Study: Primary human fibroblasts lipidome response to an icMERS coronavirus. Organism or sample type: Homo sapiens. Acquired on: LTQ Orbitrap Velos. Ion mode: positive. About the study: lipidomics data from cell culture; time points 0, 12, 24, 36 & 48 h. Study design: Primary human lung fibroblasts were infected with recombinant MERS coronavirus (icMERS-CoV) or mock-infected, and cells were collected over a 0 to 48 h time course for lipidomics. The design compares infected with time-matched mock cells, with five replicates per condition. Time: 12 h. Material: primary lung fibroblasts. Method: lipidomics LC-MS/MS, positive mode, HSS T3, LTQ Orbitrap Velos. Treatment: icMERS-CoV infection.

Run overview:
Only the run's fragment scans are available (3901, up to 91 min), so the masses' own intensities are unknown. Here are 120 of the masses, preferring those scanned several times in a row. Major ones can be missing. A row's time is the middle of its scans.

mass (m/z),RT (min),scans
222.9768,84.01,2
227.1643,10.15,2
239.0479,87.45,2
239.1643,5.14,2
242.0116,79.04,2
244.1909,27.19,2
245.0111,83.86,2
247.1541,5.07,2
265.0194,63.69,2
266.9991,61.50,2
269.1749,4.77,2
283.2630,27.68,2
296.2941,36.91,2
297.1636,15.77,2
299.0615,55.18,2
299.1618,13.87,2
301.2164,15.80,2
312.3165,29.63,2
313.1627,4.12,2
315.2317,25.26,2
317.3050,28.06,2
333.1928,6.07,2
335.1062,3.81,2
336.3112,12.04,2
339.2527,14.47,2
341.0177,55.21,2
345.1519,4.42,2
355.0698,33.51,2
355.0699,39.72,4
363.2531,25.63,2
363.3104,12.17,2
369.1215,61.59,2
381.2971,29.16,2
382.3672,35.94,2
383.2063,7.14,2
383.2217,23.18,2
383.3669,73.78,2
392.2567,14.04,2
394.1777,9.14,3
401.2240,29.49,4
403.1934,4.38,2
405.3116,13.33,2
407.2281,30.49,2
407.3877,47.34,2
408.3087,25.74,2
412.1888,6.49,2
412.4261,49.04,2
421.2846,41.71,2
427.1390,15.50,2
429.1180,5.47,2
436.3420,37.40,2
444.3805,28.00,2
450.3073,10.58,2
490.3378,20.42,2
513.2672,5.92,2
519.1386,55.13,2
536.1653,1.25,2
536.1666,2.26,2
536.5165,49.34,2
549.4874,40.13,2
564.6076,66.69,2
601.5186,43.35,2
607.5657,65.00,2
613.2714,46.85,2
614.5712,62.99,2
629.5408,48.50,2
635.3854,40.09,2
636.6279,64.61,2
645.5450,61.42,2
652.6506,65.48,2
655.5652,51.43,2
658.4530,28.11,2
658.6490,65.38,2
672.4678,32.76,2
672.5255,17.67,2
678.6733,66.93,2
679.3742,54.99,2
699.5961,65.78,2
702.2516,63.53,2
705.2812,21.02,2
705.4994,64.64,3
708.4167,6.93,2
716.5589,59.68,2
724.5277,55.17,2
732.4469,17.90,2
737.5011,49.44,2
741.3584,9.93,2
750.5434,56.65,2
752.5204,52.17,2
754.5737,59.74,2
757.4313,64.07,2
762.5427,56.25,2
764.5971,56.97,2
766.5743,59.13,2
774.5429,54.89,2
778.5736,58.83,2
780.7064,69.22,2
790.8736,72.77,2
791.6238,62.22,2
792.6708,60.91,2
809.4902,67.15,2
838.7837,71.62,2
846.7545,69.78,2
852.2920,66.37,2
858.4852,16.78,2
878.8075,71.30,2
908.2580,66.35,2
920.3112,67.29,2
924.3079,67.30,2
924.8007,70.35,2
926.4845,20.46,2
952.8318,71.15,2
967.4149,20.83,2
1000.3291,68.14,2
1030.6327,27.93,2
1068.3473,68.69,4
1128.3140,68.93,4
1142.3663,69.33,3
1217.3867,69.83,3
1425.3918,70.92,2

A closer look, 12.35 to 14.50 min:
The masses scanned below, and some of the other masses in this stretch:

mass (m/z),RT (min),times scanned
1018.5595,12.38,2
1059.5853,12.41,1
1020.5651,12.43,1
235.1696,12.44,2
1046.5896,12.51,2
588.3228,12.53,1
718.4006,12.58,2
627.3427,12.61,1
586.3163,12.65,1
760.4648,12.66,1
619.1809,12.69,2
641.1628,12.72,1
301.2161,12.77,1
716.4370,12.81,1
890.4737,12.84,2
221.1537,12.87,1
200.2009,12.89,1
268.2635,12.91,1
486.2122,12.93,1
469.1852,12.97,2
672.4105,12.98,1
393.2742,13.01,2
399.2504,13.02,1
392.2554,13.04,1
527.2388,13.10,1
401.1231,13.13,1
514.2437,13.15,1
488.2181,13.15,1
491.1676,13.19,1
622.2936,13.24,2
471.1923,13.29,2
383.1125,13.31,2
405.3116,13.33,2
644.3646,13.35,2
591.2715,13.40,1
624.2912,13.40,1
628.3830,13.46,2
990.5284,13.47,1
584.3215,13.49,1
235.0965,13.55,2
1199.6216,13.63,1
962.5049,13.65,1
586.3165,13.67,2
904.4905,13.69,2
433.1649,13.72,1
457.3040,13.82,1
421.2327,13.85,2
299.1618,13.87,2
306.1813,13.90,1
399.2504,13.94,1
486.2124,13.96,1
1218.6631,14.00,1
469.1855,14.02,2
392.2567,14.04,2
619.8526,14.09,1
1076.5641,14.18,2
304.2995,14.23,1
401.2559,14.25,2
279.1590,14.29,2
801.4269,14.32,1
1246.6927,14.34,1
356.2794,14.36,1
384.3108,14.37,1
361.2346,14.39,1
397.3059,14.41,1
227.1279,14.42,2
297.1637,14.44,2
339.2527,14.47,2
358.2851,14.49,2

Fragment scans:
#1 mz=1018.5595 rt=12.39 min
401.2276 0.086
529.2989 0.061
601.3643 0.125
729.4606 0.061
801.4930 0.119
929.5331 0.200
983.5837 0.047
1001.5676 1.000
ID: Tentative composition C50H84NO20+. A better scan would help confirm this. Much of the strong signal is not assigned to this ion.

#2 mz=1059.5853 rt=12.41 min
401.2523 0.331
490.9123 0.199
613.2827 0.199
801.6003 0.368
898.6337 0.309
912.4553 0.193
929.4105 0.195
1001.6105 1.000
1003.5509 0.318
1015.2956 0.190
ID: Tentative composition C52H87N2O20+. This ion alone may not settle the call.

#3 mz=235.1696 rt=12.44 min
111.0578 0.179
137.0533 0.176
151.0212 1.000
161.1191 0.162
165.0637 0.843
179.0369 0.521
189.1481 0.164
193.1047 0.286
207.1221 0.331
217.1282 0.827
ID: Tentative composition C15H23O2+. A better scan would help confirm this. Much of the strong signal is not assigned to this ion.

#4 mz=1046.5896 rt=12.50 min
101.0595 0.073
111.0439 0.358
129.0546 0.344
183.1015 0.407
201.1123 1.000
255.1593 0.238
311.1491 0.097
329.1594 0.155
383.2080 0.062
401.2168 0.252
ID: C52H88NO20+; most likely C52H84O20 as [M+NH4]+. No structure assigned.
Fragment ions:
m/z 101.0595 C5H9O2+
m/z 111.0439 C6H7O2+
m/z 129.0546 C6H9O3+
m/z 183.1015 C10H15O3+
m/z 201.1123 C10H17O4+
m/z 255.1593 C14H23O4+
m/z 311.1491 C16H23O6+
m/z 329.1594 C16H25O7+
m/z 401.2168 C20H33O8+

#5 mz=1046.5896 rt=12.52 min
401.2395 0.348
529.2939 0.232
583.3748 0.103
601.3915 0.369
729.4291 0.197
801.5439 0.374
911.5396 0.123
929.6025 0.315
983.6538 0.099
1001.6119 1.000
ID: Tentative composition C52H88NO20+.

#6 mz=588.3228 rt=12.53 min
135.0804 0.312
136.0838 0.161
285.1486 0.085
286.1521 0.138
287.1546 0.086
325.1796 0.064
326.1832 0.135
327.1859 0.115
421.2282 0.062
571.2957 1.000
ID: Mass differences fit NH3 to 571.2957. Low-mass fragments fit 135.0804 C9H11O+.

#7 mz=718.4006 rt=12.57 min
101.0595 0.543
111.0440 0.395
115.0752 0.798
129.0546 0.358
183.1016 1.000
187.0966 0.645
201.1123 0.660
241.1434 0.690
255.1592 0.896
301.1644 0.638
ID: Tentative composition C35H60NO14+.
Structure candidates for C35H56O14 [M+NH4]+, most likely first:
O=C1CCCCOC(=O)CCCCC(=O)OCCCCOC(=O)CCCCC(=O)OCCCCOC(=O)CCCCC(=O)OCCCCO1 (in silico) 9%
CCC1CC(=O)OC(CC)CC(=O)OC(CC)CC(=O)OC(CC)CC(=O)OC(CC)CC(=O)OC(CC)CC(=O)OC(CC)CC(=O)O1 5%
none of these 86%
Fragment ions:
m/z 101.0595 C5H9O2+
m/z 111.0440 C6H7O2+
m/z 115.0752 C6H11O2+
m/z 129.0546 C6H9O3+
m/z 183.1016 C10H15O3+
m/z 187.0966 C9H15O4+
m/z 201.1123 C10H17O4+
m/z 241.1434 C13H21O4+
m/z 255.1592 C14H23O4+
m/z 301.1644 C15H25O6+

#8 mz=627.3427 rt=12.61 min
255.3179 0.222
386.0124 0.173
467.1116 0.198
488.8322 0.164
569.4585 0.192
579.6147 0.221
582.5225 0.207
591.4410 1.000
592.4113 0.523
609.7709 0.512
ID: Composition C38H47N2O6+; not identified further. This ion alone may not settle the call. Much of the strong signal is not assigned to this ion.

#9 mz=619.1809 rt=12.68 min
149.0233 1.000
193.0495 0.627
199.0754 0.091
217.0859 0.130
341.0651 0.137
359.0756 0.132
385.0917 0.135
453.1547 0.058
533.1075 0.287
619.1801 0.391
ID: Tentative composition C33H31O12+. This ion alone may not settle the call.
Fragment ions:
m/z 149.0233 C8H5O3+
m/z 193.0495 C10H9O4+
m/z 199.0754 C13H11O2+
m/z 217.0859 C13H13O3+
m/z 341.0651 C18H13O7+
m/z 359.0756 C18H15O8+
m/z 385.0917 C20H17O8+
m/z 453.1547 C25H25O8+ loss of C8H6O4
m/z 533.1075 C28H21O11+ loss of C5H10O
m/z 619.1801 C33H31O12+ precursor

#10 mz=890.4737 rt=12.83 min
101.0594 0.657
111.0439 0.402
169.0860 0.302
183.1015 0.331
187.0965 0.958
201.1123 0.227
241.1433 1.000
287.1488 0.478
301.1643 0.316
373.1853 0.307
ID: Tentative composition C43H72NO18+.
Fragment ions:
m/z 101.0594 C5H9O2+
m/z 111.0439 C6H7O2+
m/z 169.0860 C9H13O3+
m/z 183.1015 C10H15O3+
m/z 187.0965 C9H15O4+
m/z 201.1123 C10H17O4+
m/z 241.1433 C13H21O4+
m/z 287.1488 C14H23O6+
m/z 301.1643 C15H25O6+
m/z 373.1853 C18H29O8+

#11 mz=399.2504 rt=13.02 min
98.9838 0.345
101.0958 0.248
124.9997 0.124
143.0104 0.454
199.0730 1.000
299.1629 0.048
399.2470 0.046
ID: Likely Tri(butoxyethyl)phosphate, CCCCOCCOP(=O)(OCCOCCCC)OCCOCCCC (C18H39O7P, [M+H]+). Likely class: Organic phosphoric acids and derivatives.
Structure candidates for C18H39O7P [M+H]+, most likely first:
Tri(butoxyethyl)phosphate, CCCCOCCOP(=O)(OCCOCCCC)OCCOCCCC 88%
none of these 12%
Fragment ions:
m/z 98.9838 H4O4P+
m/z 101.0958 C6H13O+ (*CCOCCCC)
m/z 124.9997 C2H6O4P+
m/z 143.0104 C2H8O5P+
m/z 199.0730 C6H16O5P+
m/z 299.1629 C12H28O6P+ (*OP(=O)(OCCOCCCC)OCCOCCCC)
m/z 399.2470 C18H40O7P+ precursor

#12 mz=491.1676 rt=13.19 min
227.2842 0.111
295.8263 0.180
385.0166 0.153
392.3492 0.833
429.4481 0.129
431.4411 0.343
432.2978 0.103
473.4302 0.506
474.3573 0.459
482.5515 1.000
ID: Tentative composition C26H28NaO8+. This ion alone may not settle the call. Much of the strong signal is not assigned to this ion.

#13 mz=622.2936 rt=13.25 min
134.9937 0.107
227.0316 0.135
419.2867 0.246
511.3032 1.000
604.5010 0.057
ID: C36H45ClNO6+; most likely C36H41ClO6 as [M+NH4]+. No structure assigned. A better scan would help confirm this.
Structure candidates for C36H41ClO6 [M+NH4]+, most likely first:
CC(C)(c1ccc(O)cc1)c1ccc(OCC(O)COc2ccc(C(C)(C)c3ccc(OCC(O)CCl)cc3)cc2)cc1 (in silico) 18%
none of these 82%
Fragment ions:
m/z 227.0316 C7H12ClO6+
m/z 511.3032 C31H43O6+ loss of C5H2ClN

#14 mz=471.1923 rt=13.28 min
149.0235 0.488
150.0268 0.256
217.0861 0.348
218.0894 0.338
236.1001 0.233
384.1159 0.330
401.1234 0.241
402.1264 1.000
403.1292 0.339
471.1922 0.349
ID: Ranked ion formulas (unconfirmed): C25H28FN2O6+ 0.24.

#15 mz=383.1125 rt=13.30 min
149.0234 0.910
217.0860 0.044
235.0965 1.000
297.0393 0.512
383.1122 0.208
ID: Tentative composition C21H19O7+.
Fragment ions:
m/z 149.0234 C8H5O3+
m/z 217.0860 C13H13O3+ loss of C8H6O4
m/z 235.0965 C13H15O4+ loss of C8H4O3
m/z 297.0393 C16H9O6+ loss of C5H10O
m/z 383.1122 C21H19O7+ precursor

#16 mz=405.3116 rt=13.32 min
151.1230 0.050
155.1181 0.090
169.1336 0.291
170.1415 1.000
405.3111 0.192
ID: Ranked ion formulas (unconfirmed): C24H41N2O3+ 0.80. The first would be C24H40N2O3 as [M+H]+. Under C24H41N2O3+: fragment formulas: 169.1336 C9H17N2O+, 155.1181 C8H15N2O+, 151.1230 C9H15N2+.

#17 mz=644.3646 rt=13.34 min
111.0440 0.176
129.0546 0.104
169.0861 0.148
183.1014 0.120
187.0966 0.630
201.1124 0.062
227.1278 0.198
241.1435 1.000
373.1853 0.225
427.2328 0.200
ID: Ranked ion formulas (unconfirmed): C32H54NO12+ 0.64. The first would be C32H50O12 as [M+NH4]+. Under C32H54NO12+: fragments: 427.2328 C22H35O8+, 373.1853 C18H29O8+, 241.1435 C13H21O4+, 227.1278 C12H19O4+, 201.1124 C10H17O4+, 187.0966 C9H15O4+, 183.1014 C10H15O3+, 169.0861 C9H13O3+, 129.0546 C6H9O3+, 111.0440 C6H7O2+.

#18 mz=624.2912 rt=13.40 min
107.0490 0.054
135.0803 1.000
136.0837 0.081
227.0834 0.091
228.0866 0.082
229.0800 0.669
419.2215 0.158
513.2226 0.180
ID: Low-mass fragments fit 135.0803 C9H11O+, 107.0490 C7H7O+.

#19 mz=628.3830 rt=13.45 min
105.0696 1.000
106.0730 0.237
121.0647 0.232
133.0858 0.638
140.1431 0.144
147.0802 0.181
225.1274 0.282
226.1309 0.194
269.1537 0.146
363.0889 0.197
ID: Low-mass fragments fit 140.1431 C9H18N+, 133.0858 C6H13O3+, 121.0647 C8H9O+, 105.0696 C8H9+.

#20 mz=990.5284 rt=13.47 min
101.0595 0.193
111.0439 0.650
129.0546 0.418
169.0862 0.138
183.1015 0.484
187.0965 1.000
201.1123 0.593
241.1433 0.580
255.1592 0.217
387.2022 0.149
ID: C48H80NO20+; most likely C48H76O20 as [M+NH4]+. No structure assigned.
Fragment ions:
m/z 101.0595 C5H9O2+
m/z 111.0439 C6H7O2+
m/z 129.0546 C6H9O3+
m/z 169.0862 C9H13O3+
m/z 183.1015 C10H15O3+
m/z 187.0965 C9H15O4+
m/z 201.1123 C10H17O4+
m/z 241.1433 C13H21O4+
m/z 255.1592 C14H23O4+
m/z 387.2022 C19H31O8+

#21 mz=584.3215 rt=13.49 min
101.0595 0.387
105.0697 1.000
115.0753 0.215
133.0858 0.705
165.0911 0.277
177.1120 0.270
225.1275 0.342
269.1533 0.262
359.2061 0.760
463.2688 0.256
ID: Ranked ion formulas (unconfirmed): C33H46NO8+ 0.84. Under C33H46NO8+: assigned product ions: 463.2688 C26H39O7+, 359.2061 C18H31O7+, 269.1533 C18H21O2+, 225.1275 C16H17O+, 165.0911 C10H13O2+, 115.0753 C6H11O2+, 105.0697 C8H9+, 101.0595 C5H9O2+.

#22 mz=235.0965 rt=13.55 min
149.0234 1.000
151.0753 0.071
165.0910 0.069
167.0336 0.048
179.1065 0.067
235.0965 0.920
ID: Composition C13H15O4+; not identified further.
Fragment ions:
m/z 149.0234 C8H5O3+ loss of C5H10O
m/z 151.0753 C9H11O2+ loss of C4H4O2
m/z 165.0910 C10H13O2+ loss of C3H2O2
m/z 167.0336 C8H7O4+ loss of C5H8
m/z 179.1065 C11H15O2+ loss of C2O2
m/z 235.0965 C13H15O4+ precursor

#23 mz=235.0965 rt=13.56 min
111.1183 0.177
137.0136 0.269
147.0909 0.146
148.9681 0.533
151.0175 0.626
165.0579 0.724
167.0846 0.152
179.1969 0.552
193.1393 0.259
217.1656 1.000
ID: Composition C13H15O4+; not identified further. A better scan would help confirm this. Much of the strong signal is not assigned to this ion.

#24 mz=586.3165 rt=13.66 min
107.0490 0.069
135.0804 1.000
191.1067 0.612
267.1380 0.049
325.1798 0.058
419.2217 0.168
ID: [M+NH4]+ of C36H40O6; best candidate, uncertain: CC(C)(c1ccc(O)cc1)c1ccc(OCC(O)COc2ccc(C(C)(C)c3ccc(OCC4CO4)cc3)cc2)cc1.
Structure candidates for C36H40O6 [M+NH4]+, most likely first:
CC(C)(c1ccc(O)cc1)c1ccc(OCC(O)COc2ccc(C(C)(C)c3ccc(OCC4CO4)cc3)cc2)cc1 57%
CC1(C)c2ccc(cc2)OCC(O)COc2ccc(cc2)C(C)(C)c2ccc(cc2)OCC(O)COc2ccc1cc2 12%
none of these 31%
Fragment ions:
m/z 107.0490 C7H7O+
m/z 135.0804 C9H11O+
m/z 191.1067 C12H15O2+
m/z 267.1380 C18H19O2+
m/z 325.1798 C21H25O3+
m/z 419.2217 C27H31O4+ loss of C9H13NO2

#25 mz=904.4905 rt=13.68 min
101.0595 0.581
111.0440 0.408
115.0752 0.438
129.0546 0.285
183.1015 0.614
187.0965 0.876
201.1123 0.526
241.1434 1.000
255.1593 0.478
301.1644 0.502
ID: Low-mass fragments fit 129.0546 C6H9O3+, 115.0752 C6H11O2+, 111.0440 C6H7O2+, 101.0595 C5H9O2+.

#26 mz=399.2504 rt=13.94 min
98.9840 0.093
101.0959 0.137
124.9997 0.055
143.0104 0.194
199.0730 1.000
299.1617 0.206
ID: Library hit: Tri(butoxyethyl)phosphate; C18H39O7P; [M+H]+; CCCCOCCOP(=O)(OCCOCCCC)OCCOCCCC.
Fragment ions:
m/z 98.9840 H4O4P+
m/z 101.0959 C6H13O+ (*CCOCCCC)
m/z 124.9997 C2H6O4P+
m/z 143.0104 C2H8O5P+
m/z 199.0730 C6H16O5P+
m/z 299.1617 C12H28O6P+ (*OP(=O)(OCCOCCCC)OCCOCCCC)

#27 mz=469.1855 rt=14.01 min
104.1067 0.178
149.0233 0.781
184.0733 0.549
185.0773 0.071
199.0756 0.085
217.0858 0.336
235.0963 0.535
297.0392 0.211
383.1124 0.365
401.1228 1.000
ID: The ion at 235.0963 would be the monomer if this is a proton-bound dimer. Mass differences fit C5H8 to 401.1228. Low-mass fragments fit 104.1067 C5H14NO+.

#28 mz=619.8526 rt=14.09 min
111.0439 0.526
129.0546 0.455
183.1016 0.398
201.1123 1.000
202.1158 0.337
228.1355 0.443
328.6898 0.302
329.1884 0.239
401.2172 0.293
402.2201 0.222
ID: Low-mass fragments fit 129.0546 C6H9O3+, 111.0439 C6H7O2+.

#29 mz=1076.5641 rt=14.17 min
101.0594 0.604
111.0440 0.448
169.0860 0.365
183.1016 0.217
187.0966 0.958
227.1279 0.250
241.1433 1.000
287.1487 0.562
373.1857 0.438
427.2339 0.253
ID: Composition C52H86NO22+; not identified further.
Fragment ions:
m/z 101.0594 C5H9O2+
m/z 111.0440 C6H7O2+
m/z 169.0860 C9H13O3+
m/z 183.1016 C10H15O3+
m/z 187.0966 C9H15O4+
m/z 227.1279 C12H19O4+
m/z 241.1433 C13H21O4+
m/z 287.1487 C14H23O6+
m/z 373.1857 C18H29O8+
m/z 427.2339 C22H35O8+

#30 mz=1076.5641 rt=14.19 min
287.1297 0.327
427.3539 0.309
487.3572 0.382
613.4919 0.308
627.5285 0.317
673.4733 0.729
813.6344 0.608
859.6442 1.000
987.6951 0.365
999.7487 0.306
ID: Tentative composition C52H86NO22+. A better scan would help confirm this.

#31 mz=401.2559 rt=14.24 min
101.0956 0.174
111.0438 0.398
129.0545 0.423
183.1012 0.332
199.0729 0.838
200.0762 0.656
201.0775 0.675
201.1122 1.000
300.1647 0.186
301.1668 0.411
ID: Low-mass fragments fit 129.0545 C6H9O3+, 111.0438 C6H7O2+.

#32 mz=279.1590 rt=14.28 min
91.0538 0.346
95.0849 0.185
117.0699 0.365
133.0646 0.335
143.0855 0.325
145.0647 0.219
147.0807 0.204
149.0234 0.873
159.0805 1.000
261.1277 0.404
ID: C16H23O4+; most likely C16H22O4 as [M+H]+. No structure assigned.
Fragment ions:
m/z 91.0538 C7H7+ loss of C9H16O4
m/z 95.0849 C7H11+ loss of C9H12O4
m/z 117.0699 C9H9+ loss of C7H14O4
m/z 133.0646 C9H9O+ loss of C7H14O3
m/z 143.0855 C11H11+ loss of C5H12O4
m/z 145.0647 C10H9O+ loss of C6H14O3
m/z 147.0807 C10H11O+ loss of C6H12O3
m/z 149.0234 C8H5O3+ loss of C8H18O
m/z 159.0805 C11H11O+ loss of C5H12O3

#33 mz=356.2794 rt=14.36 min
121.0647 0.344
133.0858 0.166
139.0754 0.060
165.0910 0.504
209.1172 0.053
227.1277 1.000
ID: Composition C20H38NO4+; not identified further. Likely class: Benzene and substituted derivatives.
Fragment ions:
m/z 121.0647 C8H9O+
m/z 139.0754 C8H11O2+
m/z 165.0910 C10H13O2+
m/z 227.1277 C12H19O4+ loss of C8H19N

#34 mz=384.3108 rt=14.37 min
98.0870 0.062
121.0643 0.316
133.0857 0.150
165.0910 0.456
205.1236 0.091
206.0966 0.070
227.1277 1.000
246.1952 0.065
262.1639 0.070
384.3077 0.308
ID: C22H42NO4+; most likely C22H38O4 as [M+NH4]+. No structure assigned. Likely class: Benzene and substituted derivatives.
Fragment ions:
m/z 121.0643 C8H9O+
m/z 165.0910 C10H13O2+
m/z 227.1277 C12H19O4+ loss of C10H23N
m/z 384.3077 C22H42NO4+ precursor

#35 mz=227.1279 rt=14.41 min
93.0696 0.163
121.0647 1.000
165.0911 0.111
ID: Composition C12H19O4+; not identified further.
Fragment ions:
m/z 93.0696 C7H9+ loss of C5H10O4
m/z 121.0647 C8H9O+ loss of C4H10O3
m/z 165.0911 C10H13O2+ loss of C2H6O2

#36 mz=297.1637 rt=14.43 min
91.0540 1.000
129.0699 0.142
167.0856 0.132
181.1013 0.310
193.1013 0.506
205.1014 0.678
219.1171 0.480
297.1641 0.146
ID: Composition C23H21+; not identified further.
Fragment ions:
m/z 91.0540 C7H7+
m/z 129.0699 C10H9+ loss of C13H12
m/z 167.0856 C13H11+ loss of C10H10
m/z 181.1013 C14H13+ loss of C9H8
m/z 193.1013 C15H13+ loss of C8H8
m/z 205.1014 C16H13+ loss of C7H8
m/z 219.1171 C17H15+ loss of C6H6
m/z 297.1641 C23H21+ precursor

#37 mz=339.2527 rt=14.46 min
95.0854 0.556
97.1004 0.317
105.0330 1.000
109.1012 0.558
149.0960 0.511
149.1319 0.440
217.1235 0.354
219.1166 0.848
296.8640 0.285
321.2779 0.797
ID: Composition C20H35O4+; not identified further.
Structure candidates for C20H34O4 [M+H]+, most likely first:
Nuapapuin b, C=C1CCCC(C)(C)C1CCC1(C)CCC(C(C)C(=O)OC)OO1 25%
Nuapapuin a methyl ester, COC(=O)C(C)C1CCC(C)(CCC2=C(C)CCCC2(C)C)OO1 8%
none of these 67%
Fragment ions:
m/z 95.0854 C7H11+
m/z 97.1004 C7H13+
m/z 105.0330 C7H5O+
m/z 109.1012 C8H13+
m/z 149.0960 C10H13O+ loss of C10H22O3
m/z 149.1319 C11H17+ loss of C9H18O4

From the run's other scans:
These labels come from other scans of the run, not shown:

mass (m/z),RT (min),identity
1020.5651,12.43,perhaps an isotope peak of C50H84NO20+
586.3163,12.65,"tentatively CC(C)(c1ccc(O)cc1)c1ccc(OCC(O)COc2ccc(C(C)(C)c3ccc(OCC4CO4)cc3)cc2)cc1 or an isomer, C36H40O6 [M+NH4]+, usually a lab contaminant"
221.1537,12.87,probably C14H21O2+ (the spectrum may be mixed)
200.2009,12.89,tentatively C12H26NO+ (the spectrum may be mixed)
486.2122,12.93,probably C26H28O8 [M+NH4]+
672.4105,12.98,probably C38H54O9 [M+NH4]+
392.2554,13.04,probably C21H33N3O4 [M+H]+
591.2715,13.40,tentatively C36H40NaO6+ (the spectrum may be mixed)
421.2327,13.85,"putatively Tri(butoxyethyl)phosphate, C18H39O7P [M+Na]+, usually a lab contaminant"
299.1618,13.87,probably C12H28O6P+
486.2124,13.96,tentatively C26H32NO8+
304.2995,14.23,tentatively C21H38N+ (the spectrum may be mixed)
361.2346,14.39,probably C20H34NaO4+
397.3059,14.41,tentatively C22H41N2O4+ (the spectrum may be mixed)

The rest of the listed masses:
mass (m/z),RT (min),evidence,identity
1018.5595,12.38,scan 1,tentatively C50H84NO20+ (the spectrum may be mixed)
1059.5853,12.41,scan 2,tentatively C52H87N2O20+
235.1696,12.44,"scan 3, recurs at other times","tentatively C15H23O2+ (the spectrum may be mixed) (perhaps background, or a peak's tail)"
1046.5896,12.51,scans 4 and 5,probably C52H84O20 [M+NH4]+
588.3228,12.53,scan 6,unknown
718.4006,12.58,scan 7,tentatively C35H60NO14+
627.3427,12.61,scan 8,probably C38H47N2O6+ (the spectrum may be mixed)
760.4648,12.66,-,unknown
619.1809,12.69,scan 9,tentatively C33H31O12+
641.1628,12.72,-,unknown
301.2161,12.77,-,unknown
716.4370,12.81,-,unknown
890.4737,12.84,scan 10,tentatively C43H72NO18+
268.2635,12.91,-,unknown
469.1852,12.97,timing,probably [M+H]+ of the molecule that gives 486.2122 (C26H28O8)
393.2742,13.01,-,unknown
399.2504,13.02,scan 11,"likely Tri(butoxyethyl)phosphate, C18H39O7P [M+H]+, usually a lab contaminant"
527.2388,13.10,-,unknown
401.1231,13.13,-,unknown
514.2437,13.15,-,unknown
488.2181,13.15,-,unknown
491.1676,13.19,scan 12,tentatively C26H28NaO8+ (the spectrum may be mixed)
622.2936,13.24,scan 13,probably C36H41ClO6 [M+NH4]+
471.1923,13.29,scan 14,unknown
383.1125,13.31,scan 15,tentatively C21H19O7+
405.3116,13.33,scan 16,unknown
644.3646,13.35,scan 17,unknown
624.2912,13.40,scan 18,unknown
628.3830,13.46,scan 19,unknown
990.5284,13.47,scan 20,probably C48H76O20 [M+NH4]+
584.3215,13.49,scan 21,unknown
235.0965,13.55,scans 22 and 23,C13H15O4+
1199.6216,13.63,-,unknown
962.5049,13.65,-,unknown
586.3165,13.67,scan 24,"tentatively CC(C)(c1ccc(O)cc1)c1ccc(OCC(O)COc2ccc(C(C)(C)c3ccc(OCC4CO4)cc3)cc2)cc1, C36H40O6 [M+NH4]+, usually a lab contaminant"
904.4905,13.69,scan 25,unknown
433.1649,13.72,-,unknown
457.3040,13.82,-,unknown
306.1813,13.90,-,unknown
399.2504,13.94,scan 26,"putatively Tri(butoxyethyl)phosphate, C18H39O7P [M+H]+, usually a lab contaminant"
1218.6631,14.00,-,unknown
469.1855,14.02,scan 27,unknown
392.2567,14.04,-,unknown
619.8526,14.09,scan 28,unknown
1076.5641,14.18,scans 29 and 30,C52H86NO22+
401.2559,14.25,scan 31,unknown
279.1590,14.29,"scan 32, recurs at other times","probably C16H22O4 [M+H]+ (perhaps background, or a peak's tail)"
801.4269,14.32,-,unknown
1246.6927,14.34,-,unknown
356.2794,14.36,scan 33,C20H38NO4+
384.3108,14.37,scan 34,probably C22H38O4 [M+NH4]+
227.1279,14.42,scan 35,C12H19O4+
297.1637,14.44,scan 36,C23H21+
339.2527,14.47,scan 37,C20H35O4+
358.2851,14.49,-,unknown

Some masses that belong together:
- At 12.93 min, 2 masses probably come from one molecule, C26H28O8: 486.2122 [M+NH4]+ and 469.1852 [M+H]+.